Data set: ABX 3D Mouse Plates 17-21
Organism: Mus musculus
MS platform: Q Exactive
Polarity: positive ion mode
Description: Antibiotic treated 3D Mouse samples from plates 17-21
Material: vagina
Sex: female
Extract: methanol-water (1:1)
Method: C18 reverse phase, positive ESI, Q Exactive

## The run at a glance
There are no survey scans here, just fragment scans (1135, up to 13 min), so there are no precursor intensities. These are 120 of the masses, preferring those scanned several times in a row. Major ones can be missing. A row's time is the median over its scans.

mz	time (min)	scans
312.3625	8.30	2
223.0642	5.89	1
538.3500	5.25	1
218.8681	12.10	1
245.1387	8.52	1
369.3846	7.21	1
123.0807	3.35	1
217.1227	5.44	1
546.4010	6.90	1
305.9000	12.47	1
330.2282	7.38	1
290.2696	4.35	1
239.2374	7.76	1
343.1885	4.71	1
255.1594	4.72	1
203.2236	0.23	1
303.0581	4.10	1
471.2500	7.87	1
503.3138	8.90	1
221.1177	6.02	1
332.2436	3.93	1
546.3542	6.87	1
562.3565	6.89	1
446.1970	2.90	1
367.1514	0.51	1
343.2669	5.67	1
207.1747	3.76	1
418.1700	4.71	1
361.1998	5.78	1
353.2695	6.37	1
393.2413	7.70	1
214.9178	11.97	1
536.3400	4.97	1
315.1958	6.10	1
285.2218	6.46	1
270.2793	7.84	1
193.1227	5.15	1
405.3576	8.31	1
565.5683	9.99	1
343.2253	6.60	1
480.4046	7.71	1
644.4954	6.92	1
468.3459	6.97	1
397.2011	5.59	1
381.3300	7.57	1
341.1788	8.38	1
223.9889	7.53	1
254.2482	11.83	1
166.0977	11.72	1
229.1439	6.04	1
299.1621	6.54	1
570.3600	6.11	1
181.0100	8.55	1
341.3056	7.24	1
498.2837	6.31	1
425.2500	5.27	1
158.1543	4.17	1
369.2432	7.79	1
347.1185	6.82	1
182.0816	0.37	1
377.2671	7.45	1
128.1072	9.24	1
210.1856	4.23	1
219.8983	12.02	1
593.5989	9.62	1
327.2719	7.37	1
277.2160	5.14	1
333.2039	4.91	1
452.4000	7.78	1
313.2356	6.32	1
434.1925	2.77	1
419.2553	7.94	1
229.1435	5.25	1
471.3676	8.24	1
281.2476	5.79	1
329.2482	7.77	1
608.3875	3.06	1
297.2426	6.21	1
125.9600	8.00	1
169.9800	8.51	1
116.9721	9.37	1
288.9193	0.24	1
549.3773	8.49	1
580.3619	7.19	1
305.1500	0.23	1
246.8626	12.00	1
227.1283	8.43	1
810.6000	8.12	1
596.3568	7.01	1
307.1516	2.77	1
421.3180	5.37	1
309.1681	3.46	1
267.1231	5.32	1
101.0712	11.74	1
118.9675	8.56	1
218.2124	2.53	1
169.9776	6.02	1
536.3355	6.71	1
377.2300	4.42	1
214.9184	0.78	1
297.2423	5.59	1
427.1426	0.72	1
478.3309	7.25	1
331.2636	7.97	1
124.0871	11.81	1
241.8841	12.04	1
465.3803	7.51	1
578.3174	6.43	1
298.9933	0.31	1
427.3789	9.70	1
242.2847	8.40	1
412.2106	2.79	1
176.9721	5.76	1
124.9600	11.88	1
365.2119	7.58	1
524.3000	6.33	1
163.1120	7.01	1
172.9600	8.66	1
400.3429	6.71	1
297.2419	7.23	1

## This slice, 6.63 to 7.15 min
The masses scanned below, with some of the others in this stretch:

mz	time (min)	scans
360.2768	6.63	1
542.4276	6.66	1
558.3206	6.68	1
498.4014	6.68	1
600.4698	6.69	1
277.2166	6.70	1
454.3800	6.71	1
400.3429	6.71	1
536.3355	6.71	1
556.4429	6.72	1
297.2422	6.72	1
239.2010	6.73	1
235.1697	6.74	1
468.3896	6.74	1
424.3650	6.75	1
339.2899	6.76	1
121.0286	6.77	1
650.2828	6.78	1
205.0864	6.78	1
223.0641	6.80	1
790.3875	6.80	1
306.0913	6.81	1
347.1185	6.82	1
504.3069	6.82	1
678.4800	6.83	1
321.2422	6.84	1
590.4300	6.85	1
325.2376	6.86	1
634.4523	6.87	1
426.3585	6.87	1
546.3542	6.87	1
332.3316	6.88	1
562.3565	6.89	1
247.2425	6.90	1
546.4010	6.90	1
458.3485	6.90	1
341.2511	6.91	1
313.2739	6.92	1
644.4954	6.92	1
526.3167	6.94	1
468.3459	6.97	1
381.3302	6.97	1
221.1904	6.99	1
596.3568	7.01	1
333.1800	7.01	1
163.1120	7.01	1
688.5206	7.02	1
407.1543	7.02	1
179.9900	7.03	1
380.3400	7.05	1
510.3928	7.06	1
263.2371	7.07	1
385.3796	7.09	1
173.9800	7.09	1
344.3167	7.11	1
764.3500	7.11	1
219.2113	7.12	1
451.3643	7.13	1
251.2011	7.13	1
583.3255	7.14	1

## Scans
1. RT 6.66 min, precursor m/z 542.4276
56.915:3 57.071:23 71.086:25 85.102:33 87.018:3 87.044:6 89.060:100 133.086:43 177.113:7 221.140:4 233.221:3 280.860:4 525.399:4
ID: [M+NH4]+ of C27H56O9; a weak lead is CCCCCCCCCCCOCCOCCOCCOCCOCCOCCOCCOCCO or something close to it. (p = 0.60). Likely class: Organooxygen compounds.
Assigned peaks: 57.071 C4H9+; 71.086 C5H11+; 85.102 C6H13+; 87.044 C4H7O2+; 89.060 C4H9O2+; 133.086 C6H13O3+; 177.113 C8H17O4+; 525.399 C27H57O9+ loss of NH3

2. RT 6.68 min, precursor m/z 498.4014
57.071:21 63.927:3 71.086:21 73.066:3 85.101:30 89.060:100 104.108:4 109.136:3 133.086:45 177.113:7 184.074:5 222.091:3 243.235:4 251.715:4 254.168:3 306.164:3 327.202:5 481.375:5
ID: [M+NH4]+ of C25H52O8; a weak lead is CCCCCCCCCCCOCCOCCOCCOCCOCCOCCOCCO or something close to it. (p = 0.61). Likely class: Organooxygen compounds.
Assigned peaks: 57.071 C4H9+; 71.086 C5H11+; 85.101 C6H13+; 89.060 C4H9O2+; 133.086 C6H13O3+; 177.113 C8H17O4+; 327.202 C14H31O8+; 481.375 C25H53O8+ loss of NH3

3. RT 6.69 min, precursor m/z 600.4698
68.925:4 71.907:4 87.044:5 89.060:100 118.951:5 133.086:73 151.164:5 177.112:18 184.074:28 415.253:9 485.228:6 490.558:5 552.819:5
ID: Likely Polidocanol, CCCCCCCCCCCCOCCOCCOCCOCCOCCOCCOCCOCCOCCO or a close isomer (C30H62O10, [M+NH4]+). (p = 0.84). Likely class: Organooxygen compounds.
Assigned peaks: 87.044 C4H7O2+; 89.060 C4H9O2+; 133.086 C6H13O3+; 177.112 C8H17O4+; 415.253 C18H39O10+

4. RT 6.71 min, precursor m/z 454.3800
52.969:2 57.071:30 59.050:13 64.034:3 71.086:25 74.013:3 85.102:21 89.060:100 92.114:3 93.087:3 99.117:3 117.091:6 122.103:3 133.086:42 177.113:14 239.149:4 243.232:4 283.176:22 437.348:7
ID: Low-mass fragments fit 133.086 C6H13O3+, 117.091 C6H13O2+, 89.060 C4H9O2+, 85.102 C6H13+, 71.086 C5H11+, 59.050 C3H7O+, 57.071 C4H9+. No confident formula. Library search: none.

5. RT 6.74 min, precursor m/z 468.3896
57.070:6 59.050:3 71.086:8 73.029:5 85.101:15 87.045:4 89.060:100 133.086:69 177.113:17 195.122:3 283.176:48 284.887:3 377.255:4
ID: Likely formula C24H50O7 ([M+NH4]+, ion C24H54NO7+). (p = 0.83).
Assigned peaks: 57.070 C4H9+; 71.086 C5H11+; 73.029 C3H5O2+; 85.101 C6H13+; 283.176 C12H27O7+
Ranked candidates for C24H50O7 [M+NH4]+: Hexaethylene glycol monododecyl ether, CCCCCCCCCCCCOCCOCCOCCOCCOCCOCCO (0.38); CCCCCCCCCCC(C)OCCOCCOCCOCCOCCOCCO (in silico) (0.05); something else (0.57)

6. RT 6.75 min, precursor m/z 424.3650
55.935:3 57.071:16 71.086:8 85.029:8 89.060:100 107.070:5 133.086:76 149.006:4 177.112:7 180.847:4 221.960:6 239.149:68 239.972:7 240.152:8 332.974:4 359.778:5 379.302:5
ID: Likely Laureth-5, CCCCCCCCCCCCOCCOCCOCCOCCOCCO or a close isomer (C22H46O6, [M+NH4]+). (p = 0.76). Likely class: Organooxygen compounds.
Assigned peaks: 57.071 C4H9+; 71.086 C5H11+; 85.029 C4H5O2+; 107.070 C4H11O3+; 239.149 C10H23O6+
Ranked candidates for C22H46O6 [M+NH4]+: Laureth-5, CCCCCCCCCCCCOCCOCCOCCOCCOCCO (0.48); CCCCCCCCCCC(C)OCCOCCOCCOCCOCCO (0.17); CCCCCCCCCC(CC)OCCOCCOCCOCCOCCO (0.09); CCCCCCCC(CCCC)OCCOCCOCCOCCOCCO (0.04); something else (0.22)

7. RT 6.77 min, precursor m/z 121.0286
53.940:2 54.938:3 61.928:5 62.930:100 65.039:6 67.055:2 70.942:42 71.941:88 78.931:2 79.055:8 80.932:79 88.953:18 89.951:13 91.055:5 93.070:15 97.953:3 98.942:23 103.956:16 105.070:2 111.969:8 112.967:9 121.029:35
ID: Composition C7H5O2+; not identified further. May be an in-source fragment. Much of the strong signal is not assigned to this ion.

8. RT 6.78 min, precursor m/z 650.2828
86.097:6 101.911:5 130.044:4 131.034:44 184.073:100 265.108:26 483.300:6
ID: Candidate ion formulas, none certain: C27H49NNaO13S+ 0.54; C32H44NO13+ 0.32. If right, neutral C27H49NO13S, [M+Na]+. Under C27H49NNaO13S+: assigned product ions: 483.300 C23H47O8S+, 265.108 C14H17O5+, 131.034 C5H7O4+, 86.097 C5H12N+. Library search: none.

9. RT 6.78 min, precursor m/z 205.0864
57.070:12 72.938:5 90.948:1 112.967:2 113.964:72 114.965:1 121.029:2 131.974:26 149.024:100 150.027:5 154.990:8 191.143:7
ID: Likely Monobutyl phthalate, CCCCOC(=O)c1ccccc1C(=O)O (C12H14O4, [M+H-H2O]+). (p = 0.74). Likely class: Benzene and substituted derivatives.
Assigned peaks: 57.070 C4H9+ (*CCCC); 149.024 C8H5O3+ (*C(=O)c1ccccc1C(=O)O)
Ranked candidates for C12H14O4 [M+H-H2O]+: Monobutyl phthalate, CCCCOC(=O)c1ccccc1C(=O)O (0.74); something else (0.26)

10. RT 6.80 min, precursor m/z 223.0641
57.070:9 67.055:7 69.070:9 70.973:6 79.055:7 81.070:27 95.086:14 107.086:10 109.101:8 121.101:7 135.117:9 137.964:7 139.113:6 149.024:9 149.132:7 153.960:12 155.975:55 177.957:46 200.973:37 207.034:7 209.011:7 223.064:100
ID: Reads as inorganic or metal-containing ion. A better scan would help confirm this. (p = 0.78)

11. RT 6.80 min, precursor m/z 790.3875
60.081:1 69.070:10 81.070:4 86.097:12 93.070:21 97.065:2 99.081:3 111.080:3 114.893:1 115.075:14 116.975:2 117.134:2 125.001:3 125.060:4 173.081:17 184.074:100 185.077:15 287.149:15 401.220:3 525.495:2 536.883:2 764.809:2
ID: Low-mass fragments fit 93.070 C7H9+, 86.097 C5H12N+, 69.070 C5H9+. No confident formula. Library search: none.

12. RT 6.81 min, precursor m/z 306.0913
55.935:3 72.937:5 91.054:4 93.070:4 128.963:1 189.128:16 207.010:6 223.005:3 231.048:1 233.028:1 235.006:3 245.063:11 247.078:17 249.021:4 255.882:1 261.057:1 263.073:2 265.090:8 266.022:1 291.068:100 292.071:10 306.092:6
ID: Tentative composition C14H16N3O3S+. (p = 0.52).
Assigned peaks: 91.054 C7H7+; 93.070 C7H9+; 291.068 C13H13N3O3S+•; 306.092 precursor

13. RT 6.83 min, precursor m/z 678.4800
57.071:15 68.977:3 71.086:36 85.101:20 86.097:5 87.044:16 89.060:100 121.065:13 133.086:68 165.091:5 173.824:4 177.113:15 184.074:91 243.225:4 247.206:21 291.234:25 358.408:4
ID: Low-mass fragments fit 133.086 C6H13O3+, 121.065 C8H9O+, 89.060 C4H9O2+, 87.044 C4H7O2+, 85.101 C6H13+, 71.086 C5H11+, 57.071 C4H9+. No confident formula. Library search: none.

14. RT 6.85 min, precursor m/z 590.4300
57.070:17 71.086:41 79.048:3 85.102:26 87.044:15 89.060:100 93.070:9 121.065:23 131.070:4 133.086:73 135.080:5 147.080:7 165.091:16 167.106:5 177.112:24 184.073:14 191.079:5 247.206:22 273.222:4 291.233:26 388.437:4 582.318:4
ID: [M+NH4]+ of C31H56O9; a weak lead is CCCCCCCCCc1ccc(OCCOCCOCCOCCOCCOCCOCCOCCO)cc1 or something close to it. (p = 0.53). Likely class: Phenol ethers.
Assigned peaks: 57.070 C4H9+; 71.086 C5H11+; 85.102 C6H13+; 87.044 C4H7O2+; 93.070 C7H9+; 121.065 C8H9O+; 135.080 C9H11O+; 147.080 C10H11O+; 165.091 C10H13O2+; 247.206 C17H27O+; 273.222 C19H29O+; 291.233 C19H31O2+
Ranked candidates for C31H56O9 [M+NH4]+: CCCCCCCCCc1ccc(OCCOCCOCCOCCOCCOCCOCCOCCO)cc1 (0.42); CCCCCCC(C)(C)c1ccc(OCCOCCOCCOCCOCCOCCOCCOCCO)cc1 (0.07); CCC(C)CCC(CC)c1ccc(OCCOCCOCCOCCOCCOCCOCCOCCO)cc1 (0.03); something else (0.48)

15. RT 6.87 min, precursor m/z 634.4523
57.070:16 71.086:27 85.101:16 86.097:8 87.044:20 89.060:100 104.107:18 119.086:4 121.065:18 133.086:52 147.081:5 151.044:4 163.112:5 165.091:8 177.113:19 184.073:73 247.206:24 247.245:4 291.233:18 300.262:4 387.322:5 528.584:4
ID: Low-mass fragments fit 163.112 C11H15O+, 133.086 C6H13O3+, 104.107 C5H14NO+, 89.060 C4H9O2+, 87.044 C4H7O2+, 86.097 C5H12N+, 85.101 C6H13+, 71.086 C5H11+, 57.070 C4H9+. No confident formula. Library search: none.

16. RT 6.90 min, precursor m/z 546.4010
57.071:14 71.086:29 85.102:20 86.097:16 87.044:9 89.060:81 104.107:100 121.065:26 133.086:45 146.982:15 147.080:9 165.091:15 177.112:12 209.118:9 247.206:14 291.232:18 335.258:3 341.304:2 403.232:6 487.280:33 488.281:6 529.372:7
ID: Tentative composition C29H56NO8+. (p = 0.76).
Assigned peaks: 57.071 C4H9+; 71.086 C5H11+; 85.102 C6H13+; 87.044 C4H7O2+; 121.065 C8H9O+; 147.080 C10H11O+; 165.091 C10H13O2+; 209.118 C12H17O3+; 247.206 C17H27O+; 291.232 C19H31O2+

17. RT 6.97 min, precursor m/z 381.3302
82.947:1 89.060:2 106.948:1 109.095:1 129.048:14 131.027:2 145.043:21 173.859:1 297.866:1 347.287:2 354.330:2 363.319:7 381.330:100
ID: Precursor loses H2O to 363.319. Low-mass fragments fit 89.060 C4H9O2+. No confident formula. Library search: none.

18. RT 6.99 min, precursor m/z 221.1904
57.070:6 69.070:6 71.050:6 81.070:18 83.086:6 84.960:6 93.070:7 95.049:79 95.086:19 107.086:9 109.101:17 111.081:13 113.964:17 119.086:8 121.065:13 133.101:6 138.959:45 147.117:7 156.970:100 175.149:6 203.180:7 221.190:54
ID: Composition C15H25O+; not identified further. Another ion of the same compound would help confirm this.

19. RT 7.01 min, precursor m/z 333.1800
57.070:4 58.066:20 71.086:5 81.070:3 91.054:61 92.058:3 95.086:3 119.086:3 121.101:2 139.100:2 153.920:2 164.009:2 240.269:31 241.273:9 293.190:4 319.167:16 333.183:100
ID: Low-mass fragments fit 119.086 C9H11+, 95.086 C7H11+, 91.054 C7H7+, 81.070 C6H9+, 71.086 C5H11+, 58.066 C3H8N+, 57.070 C4H9+. No confident formula. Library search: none.

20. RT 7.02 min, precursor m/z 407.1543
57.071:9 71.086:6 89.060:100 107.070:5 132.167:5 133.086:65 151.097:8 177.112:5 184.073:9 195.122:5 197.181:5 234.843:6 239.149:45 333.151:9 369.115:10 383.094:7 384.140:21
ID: Low-mass fragments fit 89.060 C4H9O2+, 71.086 C5H11+, 57.071 C4H9+. Candidate ion formulas, none certain: C15H28NaO11+ 0.26; C21H27O6S+ 0.08. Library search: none.

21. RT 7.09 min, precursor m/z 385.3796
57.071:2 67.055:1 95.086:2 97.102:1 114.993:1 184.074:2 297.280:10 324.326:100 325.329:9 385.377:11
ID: [M+H]+ of C23H48N2O2; a weak lead is N,N-dimethyl-3-(octadecanoylamino)propan-1-amine oxide, CCCCCCCCCCCCCCCCCC(=O)NCCC[N+](C)(C)[O-] or something close to it. (p = 0.59). Likely class: Fatty Acyls.
Assigned peaks: 297.280 C19H37O2+ loss of C4H12N2; 324.326 C21H42NO+ loss of C2H7NO; 385.377 precursor

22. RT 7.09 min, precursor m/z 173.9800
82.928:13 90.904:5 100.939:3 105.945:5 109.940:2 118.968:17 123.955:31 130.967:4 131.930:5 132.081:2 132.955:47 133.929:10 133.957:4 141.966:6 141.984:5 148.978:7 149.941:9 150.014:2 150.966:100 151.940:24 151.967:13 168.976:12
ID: Reads as inorganic or metal-containing ion. (p = 0.80)

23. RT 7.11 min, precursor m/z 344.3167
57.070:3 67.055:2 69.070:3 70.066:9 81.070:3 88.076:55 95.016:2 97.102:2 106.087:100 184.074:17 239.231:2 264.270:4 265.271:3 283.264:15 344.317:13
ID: Likely N,N-bis(2-hydroxyethyl)hexadecanamide, CCCCCCCCCCCCCCCC(=O)N(CCO)CCO or a close isomer (C20H41NO3, [M+H]+). (p = 0.76). Likely class: Fatty Acyls.
Assigned peaks: 70.066 C4H8N+; 88.076 C4H10NO+; 106.087 C4H12NO2+; 264.270 C18H34N+; 283.264 C18H35O2+ loss of C2H7NO; 344.317 precursor

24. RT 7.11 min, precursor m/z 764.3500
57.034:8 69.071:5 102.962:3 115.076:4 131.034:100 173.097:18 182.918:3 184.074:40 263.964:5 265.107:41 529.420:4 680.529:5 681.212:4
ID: Low-mass fragments fit 69.071 C5H9+, 57.034 C3H5O+. No confident formula. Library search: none.

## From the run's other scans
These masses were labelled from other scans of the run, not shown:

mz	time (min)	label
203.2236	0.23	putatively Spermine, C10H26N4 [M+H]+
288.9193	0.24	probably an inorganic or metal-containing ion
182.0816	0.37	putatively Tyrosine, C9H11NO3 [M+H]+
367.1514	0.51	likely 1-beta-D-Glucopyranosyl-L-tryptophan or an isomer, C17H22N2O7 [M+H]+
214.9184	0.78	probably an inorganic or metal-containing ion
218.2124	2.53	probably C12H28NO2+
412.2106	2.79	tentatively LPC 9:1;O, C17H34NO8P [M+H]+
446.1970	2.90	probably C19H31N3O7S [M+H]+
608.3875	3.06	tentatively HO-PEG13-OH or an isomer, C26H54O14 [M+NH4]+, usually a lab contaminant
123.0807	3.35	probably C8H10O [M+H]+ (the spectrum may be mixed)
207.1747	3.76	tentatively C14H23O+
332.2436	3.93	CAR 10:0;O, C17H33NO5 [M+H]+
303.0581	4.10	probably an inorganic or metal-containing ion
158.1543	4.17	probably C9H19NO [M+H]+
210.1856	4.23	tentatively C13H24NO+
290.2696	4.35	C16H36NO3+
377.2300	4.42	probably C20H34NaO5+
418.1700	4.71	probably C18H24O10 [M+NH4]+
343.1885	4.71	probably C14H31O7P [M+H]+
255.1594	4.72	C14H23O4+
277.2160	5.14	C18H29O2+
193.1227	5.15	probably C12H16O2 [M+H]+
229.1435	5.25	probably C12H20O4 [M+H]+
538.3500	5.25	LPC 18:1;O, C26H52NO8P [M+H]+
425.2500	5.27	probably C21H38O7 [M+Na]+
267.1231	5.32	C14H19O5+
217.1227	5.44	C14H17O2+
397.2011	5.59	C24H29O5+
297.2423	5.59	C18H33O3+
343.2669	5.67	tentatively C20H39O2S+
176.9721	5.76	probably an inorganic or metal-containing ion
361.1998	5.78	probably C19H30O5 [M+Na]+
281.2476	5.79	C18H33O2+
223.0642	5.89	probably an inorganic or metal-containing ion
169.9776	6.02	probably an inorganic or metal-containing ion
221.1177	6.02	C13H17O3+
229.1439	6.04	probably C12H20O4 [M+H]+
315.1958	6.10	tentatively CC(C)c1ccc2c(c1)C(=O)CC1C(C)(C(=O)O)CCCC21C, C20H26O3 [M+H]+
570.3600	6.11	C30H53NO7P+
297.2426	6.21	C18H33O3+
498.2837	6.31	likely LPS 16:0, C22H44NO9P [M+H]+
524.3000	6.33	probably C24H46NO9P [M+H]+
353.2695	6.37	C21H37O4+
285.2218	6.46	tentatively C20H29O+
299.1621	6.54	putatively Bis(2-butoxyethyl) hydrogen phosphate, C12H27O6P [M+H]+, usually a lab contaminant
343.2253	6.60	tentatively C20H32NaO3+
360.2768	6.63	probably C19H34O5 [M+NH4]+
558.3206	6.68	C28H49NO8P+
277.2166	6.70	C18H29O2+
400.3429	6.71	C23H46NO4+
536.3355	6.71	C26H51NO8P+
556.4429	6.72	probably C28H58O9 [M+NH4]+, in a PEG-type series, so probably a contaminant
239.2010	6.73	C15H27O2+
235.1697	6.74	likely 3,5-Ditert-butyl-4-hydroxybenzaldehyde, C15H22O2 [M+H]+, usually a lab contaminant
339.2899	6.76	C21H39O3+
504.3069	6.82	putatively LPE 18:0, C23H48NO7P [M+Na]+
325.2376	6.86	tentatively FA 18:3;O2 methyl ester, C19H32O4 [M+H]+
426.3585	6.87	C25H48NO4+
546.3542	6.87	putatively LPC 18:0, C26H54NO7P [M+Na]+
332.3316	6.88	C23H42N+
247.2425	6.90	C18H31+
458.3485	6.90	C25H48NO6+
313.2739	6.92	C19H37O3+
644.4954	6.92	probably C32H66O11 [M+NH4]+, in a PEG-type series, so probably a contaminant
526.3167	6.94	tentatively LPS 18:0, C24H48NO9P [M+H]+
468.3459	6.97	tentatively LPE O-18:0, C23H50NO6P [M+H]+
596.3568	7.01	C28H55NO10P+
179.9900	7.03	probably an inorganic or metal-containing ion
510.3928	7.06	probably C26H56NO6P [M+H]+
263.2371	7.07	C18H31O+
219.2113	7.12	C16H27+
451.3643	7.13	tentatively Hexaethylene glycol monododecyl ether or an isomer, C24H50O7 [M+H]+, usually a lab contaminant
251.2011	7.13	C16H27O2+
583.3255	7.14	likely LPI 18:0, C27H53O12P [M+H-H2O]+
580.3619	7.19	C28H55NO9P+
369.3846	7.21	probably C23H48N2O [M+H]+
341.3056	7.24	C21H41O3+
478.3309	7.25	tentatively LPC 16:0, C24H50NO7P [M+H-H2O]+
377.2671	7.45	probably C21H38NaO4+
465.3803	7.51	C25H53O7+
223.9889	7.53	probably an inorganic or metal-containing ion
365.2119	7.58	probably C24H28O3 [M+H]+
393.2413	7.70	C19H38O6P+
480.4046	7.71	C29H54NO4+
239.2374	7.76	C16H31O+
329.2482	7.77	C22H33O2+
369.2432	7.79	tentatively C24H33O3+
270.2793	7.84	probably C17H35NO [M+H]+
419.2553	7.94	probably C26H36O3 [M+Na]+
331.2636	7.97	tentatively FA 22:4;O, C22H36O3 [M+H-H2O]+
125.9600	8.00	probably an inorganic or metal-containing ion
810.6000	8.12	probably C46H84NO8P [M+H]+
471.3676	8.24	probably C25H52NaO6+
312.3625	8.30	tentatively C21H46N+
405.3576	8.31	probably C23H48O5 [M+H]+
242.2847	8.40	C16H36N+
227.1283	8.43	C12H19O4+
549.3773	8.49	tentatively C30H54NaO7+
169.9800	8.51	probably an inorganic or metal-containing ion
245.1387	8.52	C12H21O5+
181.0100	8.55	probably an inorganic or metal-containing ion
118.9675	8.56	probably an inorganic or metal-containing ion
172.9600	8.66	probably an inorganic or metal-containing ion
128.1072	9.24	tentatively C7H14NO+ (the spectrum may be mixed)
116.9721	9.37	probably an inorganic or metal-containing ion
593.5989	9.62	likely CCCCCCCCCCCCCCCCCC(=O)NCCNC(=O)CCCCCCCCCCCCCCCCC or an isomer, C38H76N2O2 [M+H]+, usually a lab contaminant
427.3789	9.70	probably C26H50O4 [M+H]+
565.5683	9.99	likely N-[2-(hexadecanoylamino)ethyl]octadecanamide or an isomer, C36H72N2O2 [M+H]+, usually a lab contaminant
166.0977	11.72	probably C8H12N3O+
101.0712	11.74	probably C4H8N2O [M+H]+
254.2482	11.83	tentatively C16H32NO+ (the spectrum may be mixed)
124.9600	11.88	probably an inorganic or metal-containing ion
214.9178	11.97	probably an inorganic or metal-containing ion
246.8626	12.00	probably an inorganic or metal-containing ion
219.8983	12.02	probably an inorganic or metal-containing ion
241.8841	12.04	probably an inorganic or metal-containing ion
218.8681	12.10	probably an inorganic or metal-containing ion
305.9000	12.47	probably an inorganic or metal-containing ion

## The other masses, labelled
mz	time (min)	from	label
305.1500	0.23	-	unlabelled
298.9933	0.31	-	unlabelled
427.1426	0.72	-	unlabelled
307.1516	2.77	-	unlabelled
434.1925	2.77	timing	probably [M+Na]+ of the molecule that gives 412.2106 (tentatively LPC 9:1;O)
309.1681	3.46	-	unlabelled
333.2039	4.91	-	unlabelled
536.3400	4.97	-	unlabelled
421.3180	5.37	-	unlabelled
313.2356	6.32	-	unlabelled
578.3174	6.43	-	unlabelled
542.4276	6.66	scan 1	tentatively CCCCCCCCCCCOCCOCCOCCOCCOCCOCCOCCOCCO or an isomer, C27H56O9 [M+NH4]+, usually a lab contaminant
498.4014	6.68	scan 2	tentatively CCCCCCCCCCCOCCOCCOCCOCCOCCOCCOCCO or an isomer, C25H52O8 [M+NH4]+, usually a lab contaminant
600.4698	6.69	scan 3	likely Polidocanol or an isomer, C30H62O10 [M+NH4]+, usually a lab contaminant
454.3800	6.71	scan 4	unlabelled
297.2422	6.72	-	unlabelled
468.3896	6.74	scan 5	probably C24H50O7 [M+NH4]+, in a PEG-type series, so probably a contaminant
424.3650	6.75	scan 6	likely Laureth-5 or an isomer, C22H46O6 [M+NH4]+, usually a lab contaminant
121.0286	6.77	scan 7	probably C7H5O2+ (the spectrum may be mixed)
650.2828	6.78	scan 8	unlabelled
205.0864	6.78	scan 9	likely Monobutyl phthalate, C12H14O4 [M+H-H2O]+, usually a lab contaminant
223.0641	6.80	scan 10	probably an inorganic or metal-containing ion
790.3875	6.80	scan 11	unlabelled
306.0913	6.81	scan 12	tentatively C14H16N3O3S+
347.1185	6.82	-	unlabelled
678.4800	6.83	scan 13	unlabelled
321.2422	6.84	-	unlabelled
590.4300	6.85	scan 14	tentatively CCCCCCCCCc1ccc(OCCOCCOCCOCCOCCOCCOCCOCCO)cc1 or an isomer, C31H56O9 [M+NH4]+, usually a lab contaminant
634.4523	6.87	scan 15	unlabelled
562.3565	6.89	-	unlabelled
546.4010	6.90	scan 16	tentatively C29H56NO8+
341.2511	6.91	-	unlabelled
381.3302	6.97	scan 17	unlabelled
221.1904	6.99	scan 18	probably C15H25O+
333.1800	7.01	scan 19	unlabelled
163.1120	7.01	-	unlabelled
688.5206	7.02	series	probably an ethoxylated polymer, one of a series with steps of C2H4O
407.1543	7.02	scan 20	unlabelled
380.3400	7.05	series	probably an ethoxylated polymer, one of a series with steps of C2H4O
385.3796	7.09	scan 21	tentatively N,N-dimethyl-3-(octadecanoylamino)propan-1-amine oxide or an isomer, C23H48N2O2 [M+H]+, usually a lab contaminant
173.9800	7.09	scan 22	probably an inorganic or metal-containing ion
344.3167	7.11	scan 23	likely N,N-bis(2-hydroxyethyl)hexadecanamide or an isomer, C20H41NO3 [M+H]+, usually a lab contaminant
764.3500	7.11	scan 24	unlabelled
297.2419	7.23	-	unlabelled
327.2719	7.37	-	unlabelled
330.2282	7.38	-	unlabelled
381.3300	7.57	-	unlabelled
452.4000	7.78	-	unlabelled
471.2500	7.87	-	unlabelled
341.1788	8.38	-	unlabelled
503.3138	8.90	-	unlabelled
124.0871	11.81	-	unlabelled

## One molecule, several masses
- At 2.79 min, 2 masses probably come from one molecule, tentatively LPC 9:1;O (C17H34NO8P): 412.2106 [M+H]+ and 434.1925 [M+Na]+.